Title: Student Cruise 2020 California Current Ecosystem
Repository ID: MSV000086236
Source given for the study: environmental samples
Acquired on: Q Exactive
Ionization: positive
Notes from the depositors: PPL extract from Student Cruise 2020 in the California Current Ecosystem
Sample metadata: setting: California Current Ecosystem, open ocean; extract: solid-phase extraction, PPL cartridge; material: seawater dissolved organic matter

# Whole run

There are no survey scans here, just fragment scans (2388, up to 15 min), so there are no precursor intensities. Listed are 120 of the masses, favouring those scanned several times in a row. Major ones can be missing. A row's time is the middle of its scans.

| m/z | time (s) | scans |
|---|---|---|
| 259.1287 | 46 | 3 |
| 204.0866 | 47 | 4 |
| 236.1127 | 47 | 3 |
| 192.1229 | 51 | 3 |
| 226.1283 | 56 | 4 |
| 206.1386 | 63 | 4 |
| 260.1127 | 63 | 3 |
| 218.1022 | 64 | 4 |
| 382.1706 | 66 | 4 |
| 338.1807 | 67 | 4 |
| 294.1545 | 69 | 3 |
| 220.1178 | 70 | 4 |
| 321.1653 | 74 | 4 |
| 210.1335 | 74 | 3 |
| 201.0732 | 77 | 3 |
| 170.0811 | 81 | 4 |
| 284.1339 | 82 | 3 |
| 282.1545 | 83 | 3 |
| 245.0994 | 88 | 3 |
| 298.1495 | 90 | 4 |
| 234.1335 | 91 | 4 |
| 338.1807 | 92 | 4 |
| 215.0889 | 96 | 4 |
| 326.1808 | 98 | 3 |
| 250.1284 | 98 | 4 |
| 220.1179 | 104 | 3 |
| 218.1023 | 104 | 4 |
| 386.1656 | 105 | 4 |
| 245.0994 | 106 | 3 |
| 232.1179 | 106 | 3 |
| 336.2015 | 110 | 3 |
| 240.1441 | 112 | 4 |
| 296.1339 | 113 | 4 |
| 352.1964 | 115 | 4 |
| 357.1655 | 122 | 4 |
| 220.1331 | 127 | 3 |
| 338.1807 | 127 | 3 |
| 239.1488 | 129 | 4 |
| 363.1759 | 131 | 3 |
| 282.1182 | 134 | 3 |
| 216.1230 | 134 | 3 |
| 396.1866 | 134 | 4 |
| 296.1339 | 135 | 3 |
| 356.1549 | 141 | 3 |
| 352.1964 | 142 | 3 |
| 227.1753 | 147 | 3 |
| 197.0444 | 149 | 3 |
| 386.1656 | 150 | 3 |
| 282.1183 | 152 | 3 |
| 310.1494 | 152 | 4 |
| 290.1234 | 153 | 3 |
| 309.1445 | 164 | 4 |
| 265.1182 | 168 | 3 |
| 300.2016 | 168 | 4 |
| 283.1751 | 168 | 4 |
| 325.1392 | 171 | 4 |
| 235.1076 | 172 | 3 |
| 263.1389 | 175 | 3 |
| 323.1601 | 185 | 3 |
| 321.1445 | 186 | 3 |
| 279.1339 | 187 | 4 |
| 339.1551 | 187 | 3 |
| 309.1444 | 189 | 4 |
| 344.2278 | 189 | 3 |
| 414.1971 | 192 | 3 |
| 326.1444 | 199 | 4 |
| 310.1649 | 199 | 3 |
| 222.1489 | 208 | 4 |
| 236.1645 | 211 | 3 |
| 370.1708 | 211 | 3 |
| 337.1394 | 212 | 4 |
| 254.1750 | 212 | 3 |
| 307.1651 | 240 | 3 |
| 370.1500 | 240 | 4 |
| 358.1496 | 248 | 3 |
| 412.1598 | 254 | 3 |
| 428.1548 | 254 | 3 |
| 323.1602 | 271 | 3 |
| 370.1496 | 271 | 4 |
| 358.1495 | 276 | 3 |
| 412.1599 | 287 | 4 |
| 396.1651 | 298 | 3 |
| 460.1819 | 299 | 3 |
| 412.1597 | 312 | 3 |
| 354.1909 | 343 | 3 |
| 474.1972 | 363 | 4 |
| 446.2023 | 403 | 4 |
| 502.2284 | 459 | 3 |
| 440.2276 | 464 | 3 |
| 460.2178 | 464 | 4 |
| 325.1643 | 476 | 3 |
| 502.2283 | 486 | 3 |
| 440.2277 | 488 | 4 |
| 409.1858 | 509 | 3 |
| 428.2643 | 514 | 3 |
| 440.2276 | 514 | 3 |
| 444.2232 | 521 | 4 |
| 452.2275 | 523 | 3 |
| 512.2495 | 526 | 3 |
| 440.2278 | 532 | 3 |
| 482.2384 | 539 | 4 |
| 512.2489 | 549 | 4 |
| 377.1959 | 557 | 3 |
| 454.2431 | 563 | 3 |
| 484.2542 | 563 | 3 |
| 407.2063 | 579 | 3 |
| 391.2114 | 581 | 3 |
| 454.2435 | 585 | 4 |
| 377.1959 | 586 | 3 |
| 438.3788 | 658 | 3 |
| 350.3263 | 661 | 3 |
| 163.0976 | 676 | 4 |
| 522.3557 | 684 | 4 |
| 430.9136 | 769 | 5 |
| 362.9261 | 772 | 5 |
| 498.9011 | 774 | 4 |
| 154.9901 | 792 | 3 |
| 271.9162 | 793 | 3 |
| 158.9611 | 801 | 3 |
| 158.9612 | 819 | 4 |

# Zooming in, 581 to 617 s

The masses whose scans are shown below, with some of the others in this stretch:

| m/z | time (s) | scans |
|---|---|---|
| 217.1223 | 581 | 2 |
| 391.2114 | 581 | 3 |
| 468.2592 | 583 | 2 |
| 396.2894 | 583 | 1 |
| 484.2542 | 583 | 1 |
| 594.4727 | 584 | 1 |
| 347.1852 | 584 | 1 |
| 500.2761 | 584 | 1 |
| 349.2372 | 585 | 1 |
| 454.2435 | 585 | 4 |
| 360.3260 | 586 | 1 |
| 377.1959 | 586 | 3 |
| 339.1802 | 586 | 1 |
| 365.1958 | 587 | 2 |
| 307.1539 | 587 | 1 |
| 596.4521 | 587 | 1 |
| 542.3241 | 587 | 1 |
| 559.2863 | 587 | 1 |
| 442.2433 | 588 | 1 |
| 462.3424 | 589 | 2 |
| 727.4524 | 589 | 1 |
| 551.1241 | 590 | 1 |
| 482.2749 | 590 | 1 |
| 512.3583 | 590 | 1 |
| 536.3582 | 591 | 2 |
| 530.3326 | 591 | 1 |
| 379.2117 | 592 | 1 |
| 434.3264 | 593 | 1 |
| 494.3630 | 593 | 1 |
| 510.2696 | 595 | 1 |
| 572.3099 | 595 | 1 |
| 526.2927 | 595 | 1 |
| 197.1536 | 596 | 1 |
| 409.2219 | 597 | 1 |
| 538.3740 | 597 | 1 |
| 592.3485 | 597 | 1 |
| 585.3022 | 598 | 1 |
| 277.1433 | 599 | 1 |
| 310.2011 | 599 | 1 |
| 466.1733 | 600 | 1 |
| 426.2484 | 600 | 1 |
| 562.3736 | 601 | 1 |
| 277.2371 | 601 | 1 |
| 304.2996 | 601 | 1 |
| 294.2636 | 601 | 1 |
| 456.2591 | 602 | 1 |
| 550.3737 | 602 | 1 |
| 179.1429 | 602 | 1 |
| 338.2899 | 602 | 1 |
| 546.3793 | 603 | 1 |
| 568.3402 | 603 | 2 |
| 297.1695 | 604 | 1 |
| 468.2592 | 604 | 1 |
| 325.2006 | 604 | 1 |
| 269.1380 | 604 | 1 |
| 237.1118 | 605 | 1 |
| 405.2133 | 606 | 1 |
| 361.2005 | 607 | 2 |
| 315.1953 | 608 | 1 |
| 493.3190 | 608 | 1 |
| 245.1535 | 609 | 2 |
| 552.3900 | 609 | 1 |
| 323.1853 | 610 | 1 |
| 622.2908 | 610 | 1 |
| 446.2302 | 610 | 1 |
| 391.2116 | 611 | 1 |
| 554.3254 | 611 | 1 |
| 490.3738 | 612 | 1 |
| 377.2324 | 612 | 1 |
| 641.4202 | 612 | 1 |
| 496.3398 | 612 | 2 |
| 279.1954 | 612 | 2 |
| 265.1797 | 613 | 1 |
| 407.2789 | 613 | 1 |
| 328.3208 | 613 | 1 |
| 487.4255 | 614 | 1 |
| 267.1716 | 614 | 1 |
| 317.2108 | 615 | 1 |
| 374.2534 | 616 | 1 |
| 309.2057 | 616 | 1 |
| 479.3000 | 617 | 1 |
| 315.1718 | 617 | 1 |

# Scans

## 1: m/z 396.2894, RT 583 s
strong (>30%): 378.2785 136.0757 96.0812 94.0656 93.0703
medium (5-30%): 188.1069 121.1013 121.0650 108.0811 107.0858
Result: Ion formula C26H38NO2+; adduct and structure open. Confidence 0.99.
Peak assignments: m/z 93.0703 C7H9+ | m/z 94.0656 C6H8N+ | m/z 96.0812 C6H10N+ | m/z 107.0858 C8H11+ | m/z 108.0811 C7H10N+ | m/z 121.0650 C8H9O+ | m/z 121.1013 C9H13+ | m/z 136.0757 C8H10NO+ | m/z 188.1069 C12H14NO+

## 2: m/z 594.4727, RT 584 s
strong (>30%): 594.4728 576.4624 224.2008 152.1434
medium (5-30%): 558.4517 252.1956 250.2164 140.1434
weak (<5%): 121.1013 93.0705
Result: Ion formula C35H64NO6+; adduct and structure open. Confidence 0.98.
Peak assignments: m/z 93.0705 C7H9+ | m/z 121.1013 C9H13+ | m/z 140.1434 C9H18N+ | m/z 152.1434 C10H18N+ | m/z 224.2008 C14H26NO+ | m/z 250.2164 C16H28NO+ | m/z 252.1956 C15H26NO2+ | m/z 558.4517 C35H60NO4+ (2 H2O lost) | m/z 576.4624 C35H62NO5+ (H2O lost) | m/z 594.4728 C35H64NO6+ (precursor)

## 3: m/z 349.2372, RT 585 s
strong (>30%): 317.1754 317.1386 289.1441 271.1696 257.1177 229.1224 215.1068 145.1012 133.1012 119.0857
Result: Ion C21H33O4+, likely [M+H]+ of C21H32O4; structure open. Confidence 0.85.
Peak assignments: m/z 119.0857 C9H11+ | m/z 133.1012 C10H13+ | m/z 145.1012 C11H13+ | m/z 271.1696 C18H23O2+

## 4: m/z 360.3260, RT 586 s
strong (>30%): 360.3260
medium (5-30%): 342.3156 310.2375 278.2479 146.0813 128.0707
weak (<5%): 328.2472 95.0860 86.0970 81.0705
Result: Ion formula C24H42NO+; adduct and structure open. This scan alone may not settle the call.

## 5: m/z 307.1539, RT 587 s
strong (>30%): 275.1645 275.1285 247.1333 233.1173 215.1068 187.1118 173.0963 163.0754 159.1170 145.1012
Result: Ion formula C17H23O5+; adduct and structure open. Confidence 1.00.
Peak assignments: m/z 145.1012 C11H13+ | m/z 159.1170 C12H15+ | m/z 163.0754 C10H11O2+ | m/z 173.0963 C12H13O+ | m/z 187.1118 C13H15O+ | m/z 215.1068 C14H15O2+ (C3H8O3 lost) | m/z 233.1173 C14H17O3+ (C3H6O2 lost) | m/z 247.1333 C15H19O3+ (C2H4O2 lost) | m/z 275.1285 C16H19O4+ (CH4O lost)

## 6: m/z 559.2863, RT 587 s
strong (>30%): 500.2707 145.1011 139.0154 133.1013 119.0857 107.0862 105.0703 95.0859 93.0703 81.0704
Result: Ion formula probably C28H48O7PS+. This scan alone may not settle the call. Confidence 0.79.
Peak assignments: m/z 81.0704 C6H9+ | m/z 93.0703 C7H9+ | m/z 95.0859 C7H11+ | m/z 105.0703 C8H9+ | m/z 107.0862 C8H11+ | m/z 119.0857 C9H11+ | m/z 133.1013 C10H13+ | m/z 139.0154 C3H8O4P+ | m/z 145.1011 C11H13+

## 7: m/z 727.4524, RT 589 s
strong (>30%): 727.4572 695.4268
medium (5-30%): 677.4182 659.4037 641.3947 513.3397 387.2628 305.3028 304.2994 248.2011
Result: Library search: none. No formula scored well.

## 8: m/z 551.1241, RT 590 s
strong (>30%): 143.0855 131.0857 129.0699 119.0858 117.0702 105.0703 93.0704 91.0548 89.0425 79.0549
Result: Formula only (level 4): ion C21H27O17+; adduct uncertain.
Peak assignments: m/z 79.0549 C6H7+ | m/z 91.0548 C7H7+ | m/z 93.0704 C7H9+ | m/z 105.0703 C8H9+ | m/z 117.0702 C9H9+ | m/z 119.0858 C9H11+ | m/z 129.0699 C10H9+ | m/z 131.0857 C10H11+ | m/z 143.0855 C11H11+

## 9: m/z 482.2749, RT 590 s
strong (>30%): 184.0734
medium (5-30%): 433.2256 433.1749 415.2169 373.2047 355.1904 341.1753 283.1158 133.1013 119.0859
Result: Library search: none. No formula scored well. By mass alone: 133.1013 C10H13+, 119.0859 C9H11+.

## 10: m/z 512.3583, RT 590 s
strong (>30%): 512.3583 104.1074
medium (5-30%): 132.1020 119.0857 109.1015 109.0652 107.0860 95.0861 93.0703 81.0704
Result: Tentatively LDGCC 18:3, CCC=CCC=CCC=CCCCCCCCC(=O)OCC(O)COC(OCC[N+](C)(C)C)C(=O)[O-] or a related isomer (C28H49NO7, [M+H]+). Confidence 0.70. Likely class: Fatty Acyls.
Peak assignments: m/z 81.0704 C6H9+ | m/z 93.0703 C7H9+ | m/z 95.0861 C7H11+ | m/z 104.1074 C5H14NO+ | m/z 107.0860 C8H11+ | m/z 109.0652 C7H9O+ | m/z 109.1015 C8H13+ | m/z 119.0857 C9H11+ | m/z 132.1020 C6H14NO2+ | m/z 512.3583 C28H50NO7+ (precursor)

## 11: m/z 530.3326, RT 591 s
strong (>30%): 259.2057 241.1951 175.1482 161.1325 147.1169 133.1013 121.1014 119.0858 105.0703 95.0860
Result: Ion C27H48NO9+, likely [M+NH4]+ of C27H44O9; structure open. Confidence 0.97.
Peak assignments: m/z 95.0860 C7H11+ | m/z 105.0703 C8H9+ | m/z 119.0858 C9H11+ | m/z 121.1014 C9H13+ | m/z 133.1013 C10H13+ | m/z 147.1169 C11H15+ | m/z 161.1325 C12H17+ | m/z 175.1482 C13H19+ | m/z 241.1951 C18H25+ | m/z 259.2057 C18H27O+

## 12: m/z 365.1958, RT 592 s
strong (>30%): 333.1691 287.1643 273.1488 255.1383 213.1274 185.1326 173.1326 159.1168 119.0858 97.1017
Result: Ion C20H29O6+, likely [M+H]+ of C20H28O6; structure open. Confidence 0.84.
Peak assignments: m/z 97.1017 C7H13+ | m/z 119.0858 C9H11+ | m/z 159.1168 C12H15+ | m/z 173.1326 C13H17+ | m/z 185.1326 C14H17+ | m/z 213.1274 C15H17O+ | m/z 255.1383 C17H19O2+ | m/z 273.1488 C17H21O3+ (C3H8O3 lost) | m/z 287.1643 C18H23O3+ (C2H6O3 lost)

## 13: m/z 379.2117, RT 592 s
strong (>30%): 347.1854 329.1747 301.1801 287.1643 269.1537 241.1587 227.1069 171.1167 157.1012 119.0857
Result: Ion formula C21H31O6+; adduct and structure open. Confidence 1.00.
Peak assignments: m/z 119.0857 C9H11+ | m/z 157.1012 C12H13+ | m/z 171.1167 C13H15+ | m/z 241.1587 C17H21O+ | m/z 269.1537 C18H21O2+ | m/z 287.1643 C18H23O3+ (C3H8O3 lost) | m/z 301.1801 C19H25O3+ (C2H6O3 lost) | m/z 329.1747 C20H25O4+ | m/z 347.1854 C20H27O5+ (CH4O lost)

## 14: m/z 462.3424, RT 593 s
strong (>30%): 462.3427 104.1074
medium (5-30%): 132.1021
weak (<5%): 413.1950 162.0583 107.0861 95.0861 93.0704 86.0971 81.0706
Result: Tentatively LDGCC 14:0, CCCCCCCCCCCCCC(=O)OCC(O)COC(OCC[N+](C)(C)C)C(=O)[O-] or a related isomer (C24H47NO7, [M+H]+). Confidence 0.65.
Candidates for C24H47NO7 [M+H]+, with the chance of each: LDGCC 14:0, CCCCCCCCCCCCCC(=O)OCC(O)COC(OCC[N+](C)(C)C)C(=O)[O-] (0.43) | something else (0.57)
Peak assignments: m/z 104.1074 C5H14NO+ | m/z 132.1021 C6H14NO2+ | m/z 462.3427 C24H48NO7+ (precursor)

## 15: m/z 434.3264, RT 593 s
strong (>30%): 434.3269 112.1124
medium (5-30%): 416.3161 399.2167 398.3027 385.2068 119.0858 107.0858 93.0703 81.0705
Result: Ion formula C26H44NO4+; adduct and structure open. Confidence 0.99.
Peak assignments: m/z 81.0705 C6H9+ | m/z 93.0703 C7H9+ | m/z 107.0858 C8H11+ | m/z 112.1124 C7H14N+ | m/z 119.0858 C9H11+ | m/z 416.3161 C26H42NO3+ (H2O lost) | m/z 434.3269 C26H44NO4+ (precursor)

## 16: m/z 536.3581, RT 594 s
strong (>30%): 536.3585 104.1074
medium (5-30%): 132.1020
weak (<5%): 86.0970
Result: Ion formula probably C30H50NO7+. This scan alone may not settle the call. Confidence 0.79.
Peak assignments: m/z 104.1074 C5H14NO+ | m/z 132.1020 C6H14NO2+ | m/z 536.3585 C30H50NO7+ (precursor)

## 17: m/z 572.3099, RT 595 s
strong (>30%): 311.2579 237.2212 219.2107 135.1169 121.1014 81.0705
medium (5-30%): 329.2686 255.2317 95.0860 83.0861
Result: Likely the lipid SQMG 16:1 (C25H46O11S, [M+NH4]+). Confidence 0.79.
Peak assignments: m/z 81.0705 C6H9+ | m/z 83.0861 C6H11+ | m/z 95.0860 C7H11+ | m/z 121.1014 C9H13+ | m/z 135.1169 C10H15+ | m/z 219.2107 C16H27+ | m/z 237.2212 C16H29O+ | m/z 255.2317 C16H31O2+ | m/z 329.2686 C19H37O4+

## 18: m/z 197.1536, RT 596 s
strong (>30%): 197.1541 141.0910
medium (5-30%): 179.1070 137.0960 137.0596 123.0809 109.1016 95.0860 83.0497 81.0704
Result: Ion C12H21O2+, likely [M+H]+ of C12H20O2; structure open. Confidence 0.87.
Peak assignments: m/z 81.0704 C6H9+ | m/z 83.0497 C5H7O+ | m/z 95.0860 C7H11+ | m/z 109.1016 C8H13+ (C4H8O2 lost) | m/z 123.0809 C8H11O+ (C4H10O lost) | m/z 137.0960 C9H13O+ (C3H8O lost) | m/z 141.0910 C8H13O2+ (C4H8 lost) | m/z 197.1541 C12H21O2+ (precursor)

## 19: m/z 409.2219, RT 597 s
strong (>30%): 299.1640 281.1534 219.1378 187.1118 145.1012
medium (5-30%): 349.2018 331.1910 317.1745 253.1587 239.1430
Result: Ion C22H33O7+, likely [M+H]+ of C22H32O7; structure open. Confidence 0.97.
Peak assignments: m/z 145.1012 C11H13+ | m/z 187.1118 C13H15O+ | m/z 219.1378 C14H19O2+ | m/z 331.1910 C20H27O4+ (C2H6O3 lost) | m/z 349.2018 C20H29O5+ (C2H4O2 lost)

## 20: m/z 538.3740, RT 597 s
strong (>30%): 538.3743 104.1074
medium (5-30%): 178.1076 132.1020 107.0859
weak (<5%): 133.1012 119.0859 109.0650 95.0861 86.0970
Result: [M+H]+ of C30H51NO7; probably LDGCC 20:4, CCC=CCC=CCC=CCC=CCCCCCCC(=O)OCC(O)COC(OCC[N+](C)(C)C)C(=O)[O-] or a near isomer. Confidence 0.81.
Candidates for C30H51NO7 [M+H]+, with the chance of each: LDGCC 20:4, CCC=CCC=CCC=CCC=CCCCCCCC(=O)OCC(O)COC(OCC[N+](C)(C)C)C(=O)[O-] (0.35) | something else (0.65)
Peak assignments: m/z 86.0970 C5H12N+ | m/z 104.1074 C5H14NO+ | m/z 107.0859 C8H11+ | m/z 119.0859 C9H11+ | m/z 132.1020 C6H14NO2+ | m/z 133.1012 C10H13+ | m/z 178.1076 C7H16NO4+ | m/z 538.3743 C30H52NO7+ (precursor)

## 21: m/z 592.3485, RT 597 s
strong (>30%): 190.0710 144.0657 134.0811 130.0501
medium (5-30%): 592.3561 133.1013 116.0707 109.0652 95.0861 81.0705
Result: Ion formula probably C32H50NO9+. Confidence 0.75.
Peak assignments: m/z 81.0705 C6H9+ | m/z 95.0861 C7H11+ | m/z 109.0652 C7H9O+ | m/z 116.0707 C5H10NO2+ | m/z 130.0501 C5H8NO3+ | m/z 133.1013 C10H13+ | m/z 134.0811 C5H12NO3+ | m/z 144.0657 C6H10NO3+ | m/z 190.0710 C7H12NO5+ | m/z 592.3561 C32H50NO9+ (precursor)

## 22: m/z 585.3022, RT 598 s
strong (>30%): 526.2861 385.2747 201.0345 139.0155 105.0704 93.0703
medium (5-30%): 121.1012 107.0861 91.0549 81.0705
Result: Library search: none. No formula scored well. By mass alone: 121.1012 C9H13+, 107.0861 C8H11+, 105.0704 C8H9+, 93.0703 C7H9+, 91.0549 C7H7+, 81.0705 C6H9+. Possible markers: 91.0549 (benzyl or tropylium).

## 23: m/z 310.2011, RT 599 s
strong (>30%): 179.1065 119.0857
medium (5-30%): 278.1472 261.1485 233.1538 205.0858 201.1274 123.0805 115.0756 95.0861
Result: Ion C17H28NO4+, likely [M+NH4]+ of C17H24O4; structure open. Confidence 0.92.
Candidates for C17H24O4 [M+NH4]+, with the chance of each: COC(=O)C12CCCC1(C(=O)OC)C1CCC2C1=C(C)C (0.06) | COC(=O)C1=CC=C2C(C)(C)CCCC2(C)C1C(=O)OC (0.05) | COC(=O)C1(C(=O)OC)C=C2C3C(CCCCC31)C2(C)C (0.05) | something else (0.84)
Peak assignments: m/z 95.0861 C7H11+ | m/z 115.0756 C6H11O2+ | m/z 119.0857 C9H11+ | m/z 123.0805 C8H11O+ | m/z 179.1065 C11H15O2+ | m/z 201.1274 C14H17O+ | m/z 233.1538 C15H21O2+ (C2H7NO2 lost) | m/z 261.1485 C16H21O3+

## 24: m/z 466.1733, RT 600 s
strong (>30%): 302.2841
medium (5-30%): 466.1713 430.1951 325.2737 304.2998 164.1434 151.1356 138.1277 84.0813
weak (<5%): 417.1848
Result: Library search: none. No formula scored well. By mass alone: 164.1434 C11H18N+, 138.1277 C9H16N+, 84.0813 C5H10N+. Possible markers: 84.0813 (lysine or pipecolate immonium).

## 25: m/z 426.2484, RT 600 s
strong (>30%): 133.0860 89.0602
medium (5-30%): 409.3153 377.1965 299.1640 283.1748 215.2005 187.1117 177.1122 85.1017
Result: Elutes with scan 19, and the two masses fit one molecule, C22H32O7, as [M+H]+ there and [M+NH4]+ here. The ion is then C22H36NO7+.
Peak assignments: m/z 85.1017 C6H13+ | m/z 89.0602 C4H9O2+ | m/z 133.0860 C6H13O3+ | m/z 177.1122 C8H17O4+ | m/z 187.1117 C13H15O+ | m/z 215.2005 C13H27O2+ | m/z 377.1965 C21H29O6+

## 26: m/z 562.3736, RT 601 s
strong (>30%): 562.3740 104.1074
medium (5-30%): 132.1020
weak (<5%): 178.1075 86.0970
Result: Tentatively LDGCC 22:6, CCC=CCC=CCC=CCC=CCC=CCC=CCCC(=O)OCC(O)COC(OCC[N+](C)(C)C)C(=O)[O-] or a related isomer (C32H51NO7, [M+H]+). Confidence 0.67. Likely class: Glycerolipids.
Peak assignments: m/z 86.0970 C5H12N+ | m/z 104.1074 C5H14NO+ | m/z 132.1020 C6H14NO2+ | m/z 178.1075 C7H16NO4+ | m/z 562.3740 C32H52NO7+ (precursor)

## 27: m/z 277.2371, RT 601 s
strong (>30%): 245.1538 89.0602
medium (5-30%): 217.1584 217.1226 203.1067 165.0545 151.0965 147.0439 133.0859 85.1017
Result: Tentatively 2-[2-(2-nonoxyethoxy)ethoxy]ethanol, CCCCCCCCCOCCOCCOCCO or a related isomer (C15H32O4, [M+H]+).

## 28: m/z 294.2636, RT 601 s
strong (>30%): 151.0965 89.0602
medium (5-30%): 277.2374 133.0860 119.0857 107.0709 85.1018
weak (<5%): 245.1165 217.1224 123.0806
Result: Elutes with scan 27, and together they fit one molecule, C15H32O4, as [M+H]+ there and [M+NH4]+ here. That would make the ion C15H36NO4+.
Candidates for C15H32O4 [M+NH4]+, with the chance of each: 2-[2-(2-nonoxyethoxy)ethoxy]ethanol, CCCCCCCCCOCCOCCOCCO (0.45) | 2-[2-[2-(7-methyloctoxy)ethoxy]ethoxy]ethanol, CC(C)CCCCCCOCCOCCOCCO (0.04) | something else (0.51)
Peak assignments: m/z 85.1018 C6H13+ | m/z 107.0709 C4H11O3+ | m/z 119.0857 C9H11+ | m/z 151.0965 C6H15O4+ | m/z 277.2374 C15H33O4+ (NH3 lost)

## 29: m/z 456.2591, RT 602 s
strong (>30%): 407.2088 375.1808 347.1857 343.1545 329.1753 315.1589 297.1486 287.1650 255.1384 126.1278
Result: Ion formula C23H38NO8+; adduct and structure open. Confidence 0.98.
Peak assignments: m/z 329.1753 C20H25O4+ | m/z 343.1545 C20H23O5+ | m/z 347.1857 C20H27O5+ | m/z 375.1808 C21H27O6+ | m/z 407.2088 C22H31O7+

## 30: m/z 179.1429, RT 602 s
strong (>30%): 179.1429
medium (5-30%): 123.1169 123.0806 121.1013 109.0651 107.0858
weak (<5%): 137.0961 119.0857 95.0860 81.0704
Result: Ion C12H19O+, likely [M+H]+ of C12H18O; structure open. Confidence 0.78.
Peak assignments: m/z 81.0704 C6H9+ (C6H10O lost) | m/z 95.0860 C7H11+ (C5H8O lost) | m/z 107.0858 C8H11+ (C4H8O lost) | m/z 109.0651 C7H9O+ (C5H10 lost) | m/z 119.0857 C9H11+ (C3H8O lost) | m/z 121.1013 C9H13+ (C3H6O lost) | m/z 123.0806 C8H11O+ (C4H8 lost) | m/z 123.1169 C9H15+ (C3H4O lost) | m/z 137.0961 C9H13O+ (C3H6 lost) | m/z 179.1429 C12H19O+ (precursor)

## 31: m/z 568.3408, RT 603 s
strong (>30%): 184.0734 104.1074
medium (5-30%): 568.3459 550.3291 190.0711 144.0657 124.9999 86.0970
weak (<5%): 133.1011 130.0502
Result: LPC 22:6, C30H50NO7P, [M+H]+; lysophosphatidylcholine by its class-specific fragments.
Peak assignments: m/z 86.0970 C5H12N+ | m/z 104.1074 C5H14NO+ | m/z 124.9999 C2H6O4P+ | m/z 130.0502 C5H8NO3+ | m/z 133.1011 C10H13+ | m/z 144.0657 C6H10NO3+ | m/z 184.0734 C5H15NO4P+ | m/z 550.3291 C30H49NO6P+ (H2O lost) | m/z 568.3459 C30H51NO7P+ (precursor)

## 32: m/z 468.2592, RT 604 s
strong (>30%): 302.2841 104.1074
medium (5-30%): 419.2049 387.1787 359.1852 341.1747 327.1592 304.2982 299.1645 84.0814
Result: Ion formula C24H38NO8+; adduct and structure open. Confidence 1.00.
Peak assignments: m/z 302.2841 C21H36N+ | m/z 341.1747 C21H25O4+

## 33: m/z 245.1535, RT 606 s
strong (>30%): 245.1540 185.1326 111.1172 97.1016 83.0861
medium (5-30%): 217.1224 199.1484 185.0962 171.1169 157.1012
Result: Ion formula C16H21O2+; adduct and structure open. Confidence 1.00.
Peak assignments: m/z 83.0861 C6H11+ | m/z 97.1016 C7H13+ | m/z 111.1172 C8H15+ | m/z 157.1012 C12H13+ (C4H8O2 lost) | m/z 171.1169 C13H15+ (C3H6O2 lost) | m/z 185.0962 C13H13O+ (C3H8O lost) | m/z 185.1326 C14H17+ (C2H4O2 lost) | m/z 199.1484 C15H19+ (CH2O2 lost) | m/z 217.1224 C14H17O2+ (C2H4 lost) | m/z 245.1540 C16H21O2+ (precursor)

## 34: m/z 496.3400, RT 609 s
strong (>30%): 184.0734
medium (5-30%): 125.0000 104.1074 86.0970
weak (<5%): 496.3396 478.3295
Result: Lipid: LPC 16:0 (C24H50NO7P, [M+H]+).
Peak assignments: m/z 86.0970 C5H12N+ | m/z 104.1074 C5H14NO+ | m/z 125.0000 C2H6O4P+ | m/z 184.0734 C5H15NO4P+ | m/z 496.3396 C24H51NO7P+ (precursor)

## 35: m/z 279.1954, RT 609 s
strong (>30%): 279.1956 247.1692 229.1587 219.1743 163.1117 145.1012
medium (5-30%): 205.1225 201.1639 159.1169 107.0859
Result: Ion formula C17H27O3+; adduct and structure open. Confidence 1.00.
Peak assignments: m/z 107.0859 C8H11+ | m/z 145.1012 C11H13+ | m/z 159.1169 C12H15+ | m/z 163.1117 C11H15O+ | m/z 201.1639 C15H21+ (C2H6O3 lost) | m/z 205.1225 C13H17O2+ (C4H10O lost) | m/z 219.1743 C15H23O+ (C2H4O2 lost) | m/z 229.1587 C16H21O+ | m/z 247.1692 C16H23O2+ (CH4O lost) | m/z 279.1956 C17H27O3+ (precursor)

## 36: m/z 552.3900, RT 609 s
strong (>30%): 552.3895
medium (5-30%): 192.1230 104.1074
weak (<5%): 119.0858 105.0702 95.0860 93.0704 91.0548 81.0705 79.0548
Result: Ion formula C31H54NO7+; adduct and structure open. Confidence 0.97.
Peak assignments: m/z 79.0548 C6H7+ | m/z 81.0705 C6H9+ | m/z 91.0548 C7H7+ | m/z 93.0704 C7H9+ | m/z 95.0860 C7H11+ | m/z 104.1074 C5H14NO+ | m/z 105.0702 C8H9+ | m/z 119.0858 C9H11+ | m/z 192.1230 C8H18NO4+ | m/z 552.3895 C31H54NO7+ (precursor)

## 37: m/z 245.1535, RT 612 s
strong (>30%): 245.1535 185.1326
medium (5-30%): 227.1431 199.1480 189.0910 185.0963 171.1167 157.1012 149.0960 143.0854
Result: Ion formula C16H21O2+; adduct and structure open. Confidence 1.00.
Peak assignments: m/z 143.0854 C11H11+ | m/z 149.0960 C10H13O+ (C6H8O lost) | m/z 157.1012 C12H13+ (C4H8O2 lost) | m/z 171.1167 C13H15+ (C3H6O2 lost) | m/z 185.0963 C13H13O+ (C3H8O lost) | m/z 185.1326 C14H17+ (C2H4O2 lost) | m/z 189.0910 C12H13O2+ (C4H8 lost) | m/z 199.1480 C15H19+ (CH2O2 lost) | m/z 227.1431 C16H19O+ (H2O lost) | m/z 245.1535 C16H21O2+ (precursor)

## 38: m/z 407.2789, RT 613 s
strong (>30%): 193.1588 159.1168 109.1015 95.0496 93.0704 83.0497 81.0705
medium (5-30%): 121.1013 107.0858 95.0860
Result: Ion formula C24H39O5+; adduct and structure open. Confidence 1.00.
Peak assignments: m/z 81.0705 C6H9+ | m/z 83.0497 C5H7O+ | m/z 93.0704 C7H9+ | m/z 95.0496 C6H7O+ | m/z 95.0860 C7H11+ | m/z 107.0858 C8H11+ | m/z 109.1015 C8H13+ | m/z 121.1013 C9H13+ | m/z 159.1168 C12H15+ | m/z 193.1588 C13H21O+

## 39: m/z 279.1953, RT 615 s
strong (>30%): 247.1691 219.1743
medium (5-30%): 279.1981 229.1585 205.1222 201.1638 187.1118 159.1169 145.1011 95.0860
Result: Ion formula C17H27O3+; adduct and structure open. Confidence 1.00.
Peak assignments: m/z 95.0860 C7H11+ | m/z 145.1011 C11H13+ | m/z 159.1169 C12H15+ | m/z 201.1638 C15H21+ (C2H6O3 lost) | m/z 205.1222 C13H17O2+ (C4H10O lost) | m/z 219.1743 C15H23O+ (C2H4O2 lost) | m/z 229.1585 C16H21O+ | m/z 247.1691 C16H23O2+ (CH4O lost) | m/z 279.1981 C17H27O3+ (precursor)

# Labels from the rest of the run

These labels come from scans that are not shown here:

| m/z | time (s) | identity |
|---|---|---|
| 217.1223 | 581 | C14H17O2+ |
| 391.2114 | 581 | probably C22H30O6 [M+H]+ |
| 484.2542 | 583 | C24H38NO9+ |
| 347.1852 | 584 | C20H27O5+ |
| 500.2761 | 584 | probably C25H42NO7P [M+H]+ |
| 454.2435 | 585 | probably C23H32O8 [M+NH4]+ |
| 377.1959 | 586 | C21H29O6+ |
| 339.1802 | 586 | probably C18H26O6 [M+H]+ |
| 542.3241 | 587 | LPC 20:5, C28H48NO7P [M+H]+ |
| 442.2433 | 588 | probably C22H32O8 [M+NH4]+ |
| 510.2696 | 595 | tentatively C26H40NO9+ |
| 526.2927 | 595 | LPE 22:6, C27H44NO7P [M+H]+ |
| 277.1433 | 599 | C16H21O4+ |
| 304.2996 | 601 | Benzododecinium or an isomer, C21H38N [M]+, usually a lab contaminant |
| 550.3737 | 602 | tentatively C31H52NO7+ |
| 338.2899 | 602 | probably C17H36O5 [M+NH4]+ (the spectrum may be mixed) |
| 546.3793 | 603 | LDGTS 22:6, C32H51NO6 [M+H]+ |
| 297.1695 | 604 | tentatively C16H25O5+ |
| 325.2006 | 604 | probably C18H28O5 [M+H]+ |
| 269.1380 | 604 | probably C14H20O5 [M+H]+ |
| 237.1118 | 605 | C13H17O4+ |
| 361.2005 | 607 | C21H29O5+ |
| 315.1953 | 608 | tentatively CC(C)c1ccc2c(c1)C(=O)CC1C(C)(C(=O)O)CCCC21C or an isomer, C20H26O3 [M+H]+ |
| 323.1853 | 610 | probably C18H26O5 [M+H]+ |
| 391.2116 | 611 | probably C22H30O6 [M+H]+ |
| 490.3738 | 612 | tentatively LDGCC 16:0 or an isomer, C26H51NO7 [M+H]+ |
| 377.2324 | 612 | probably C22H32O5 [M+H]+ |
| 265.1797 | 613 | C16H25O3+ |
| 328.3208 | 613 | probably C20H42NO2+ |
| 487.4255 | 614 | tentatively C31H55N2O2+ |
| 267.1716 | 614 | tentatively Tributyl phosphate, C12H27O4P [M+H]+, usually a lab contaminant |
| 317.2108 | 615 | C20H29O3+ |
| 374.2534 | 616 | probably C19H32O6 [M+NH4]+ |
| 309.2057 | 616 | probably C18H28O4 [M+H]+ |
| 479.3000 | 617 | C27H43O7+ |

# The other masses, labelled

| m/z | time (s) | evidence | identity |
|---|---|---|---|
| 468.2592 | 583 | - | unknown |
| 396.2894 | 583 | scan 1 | C26H38NO2+ |
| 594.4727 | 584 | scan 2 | C35H64NO6+ |
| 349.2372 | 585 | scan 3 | probably C21H32O4 [M+H]+ |
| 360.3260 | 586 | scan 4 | probably C24H42NO+ |
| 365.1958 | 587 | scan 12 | probably C20H28O6 [M+H]+ |
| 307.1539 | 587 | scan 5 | C17H23O5+ |
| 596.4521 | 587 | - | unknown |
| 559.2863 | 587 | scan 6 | tentatively C28H48O7PS+ |
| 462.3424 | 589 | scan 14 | tentatively LDGCC 14:0 or an isomer, C24H47NO7 [M+H]+ |
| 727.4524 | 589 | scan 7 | unknown |
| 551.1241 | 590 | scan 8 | C21H27O17+ |
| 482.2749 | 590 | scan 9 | unknown |
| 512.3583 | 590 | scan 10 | tentatively LDGCC 18:3 or an isomer, C28H49NO7 [M+H]+ |
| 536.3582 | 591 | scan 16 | tentatively C30H50NO7+ |
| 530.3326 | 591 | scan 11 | probably C27H44O9 [M+NH4]+ |
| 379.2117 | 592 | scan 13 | C21H31O6+ |
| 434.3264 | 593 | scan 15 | C26H44NO4+ |
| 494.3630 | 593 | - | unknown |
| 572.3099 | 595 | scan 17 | likely SQMG 16:1, C25H46O11S [M+NH4]+ |
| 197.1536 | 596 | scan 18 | probably C12H20O2 [M+H]+ |
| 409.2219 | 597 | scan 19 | probably C22H32O7 [M+H]+ |
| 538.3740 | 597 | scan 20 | likely LDGCC 20:4 or an isomer, C30H51NO7 [M+H]+ |
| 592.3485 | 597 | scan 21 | tentatively C32H50NO9+ |
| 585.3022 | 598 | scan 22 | unknown |
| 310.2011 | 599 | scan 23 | probably C17H24O4 [M+NH4]+ |
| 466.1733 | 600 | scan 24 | unknown |
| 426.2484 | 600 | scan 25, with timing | probably [M+NH4]+ of the molecule that gives 409.2219 (C22H32O7) |
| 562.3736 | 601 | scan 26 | tentatively LDGCC 22:6 or an isomer, C32H51NO7 [M+H]+ |
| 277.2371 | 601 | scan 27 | tentatively 2-[2-(2-nonoxyethoxy)ethoxy]ethanol or an isomer, C15H32O4 [M+H]+, usually a lab contaminant |
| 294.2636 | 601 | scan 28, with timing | probably [M+NH4]+ of the molecule that gives 277.2371 (tentatively 2-[2-(2-nonoxyethoxy)ethoxy]ethanol or an isomer), usually a lab contaminant |
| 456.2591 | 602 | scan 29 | C23H38NO8+ |
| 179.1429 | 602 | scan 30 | probably C12H18O [M+H]+ |
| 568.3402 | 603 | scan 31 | LPC 22:6, C30H50NO7P [M+H]+ |
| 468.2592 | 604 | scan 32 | C24H38NO8+ |
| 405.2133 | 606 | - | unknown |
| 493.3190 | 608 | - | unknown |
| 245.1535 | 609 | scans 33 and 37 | C16H21O2+ |
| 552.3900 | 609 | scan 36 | C31H54NO7+ |
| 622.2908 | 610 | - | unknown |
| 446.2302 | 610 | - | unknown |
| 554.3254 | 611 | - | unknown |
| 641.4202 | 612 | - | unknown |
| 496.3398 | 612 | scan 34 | LPC 16:0, C24H50NO7P [M+H]+ |
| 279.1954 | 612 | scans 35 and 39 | C17H27O3+ |
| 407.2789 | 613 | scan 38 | C24H39O5+ |
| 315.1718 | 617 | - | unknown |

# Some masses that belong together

- At 597 s, 2 masses probably come from one molecule, C22H32O7: 409.2219 [M+H]+ and 426.2484 [M+NH4]+.
- At 601 s, 2 masses probably come from one molecule, tentatively 2-[2-(2-nonoxyethoxy)ethoxy]ethanol or an isomer (C15H32O4), usually a lab contaminant: 277.2371 [M+H]+ and 294.2636 [M+NH4]+.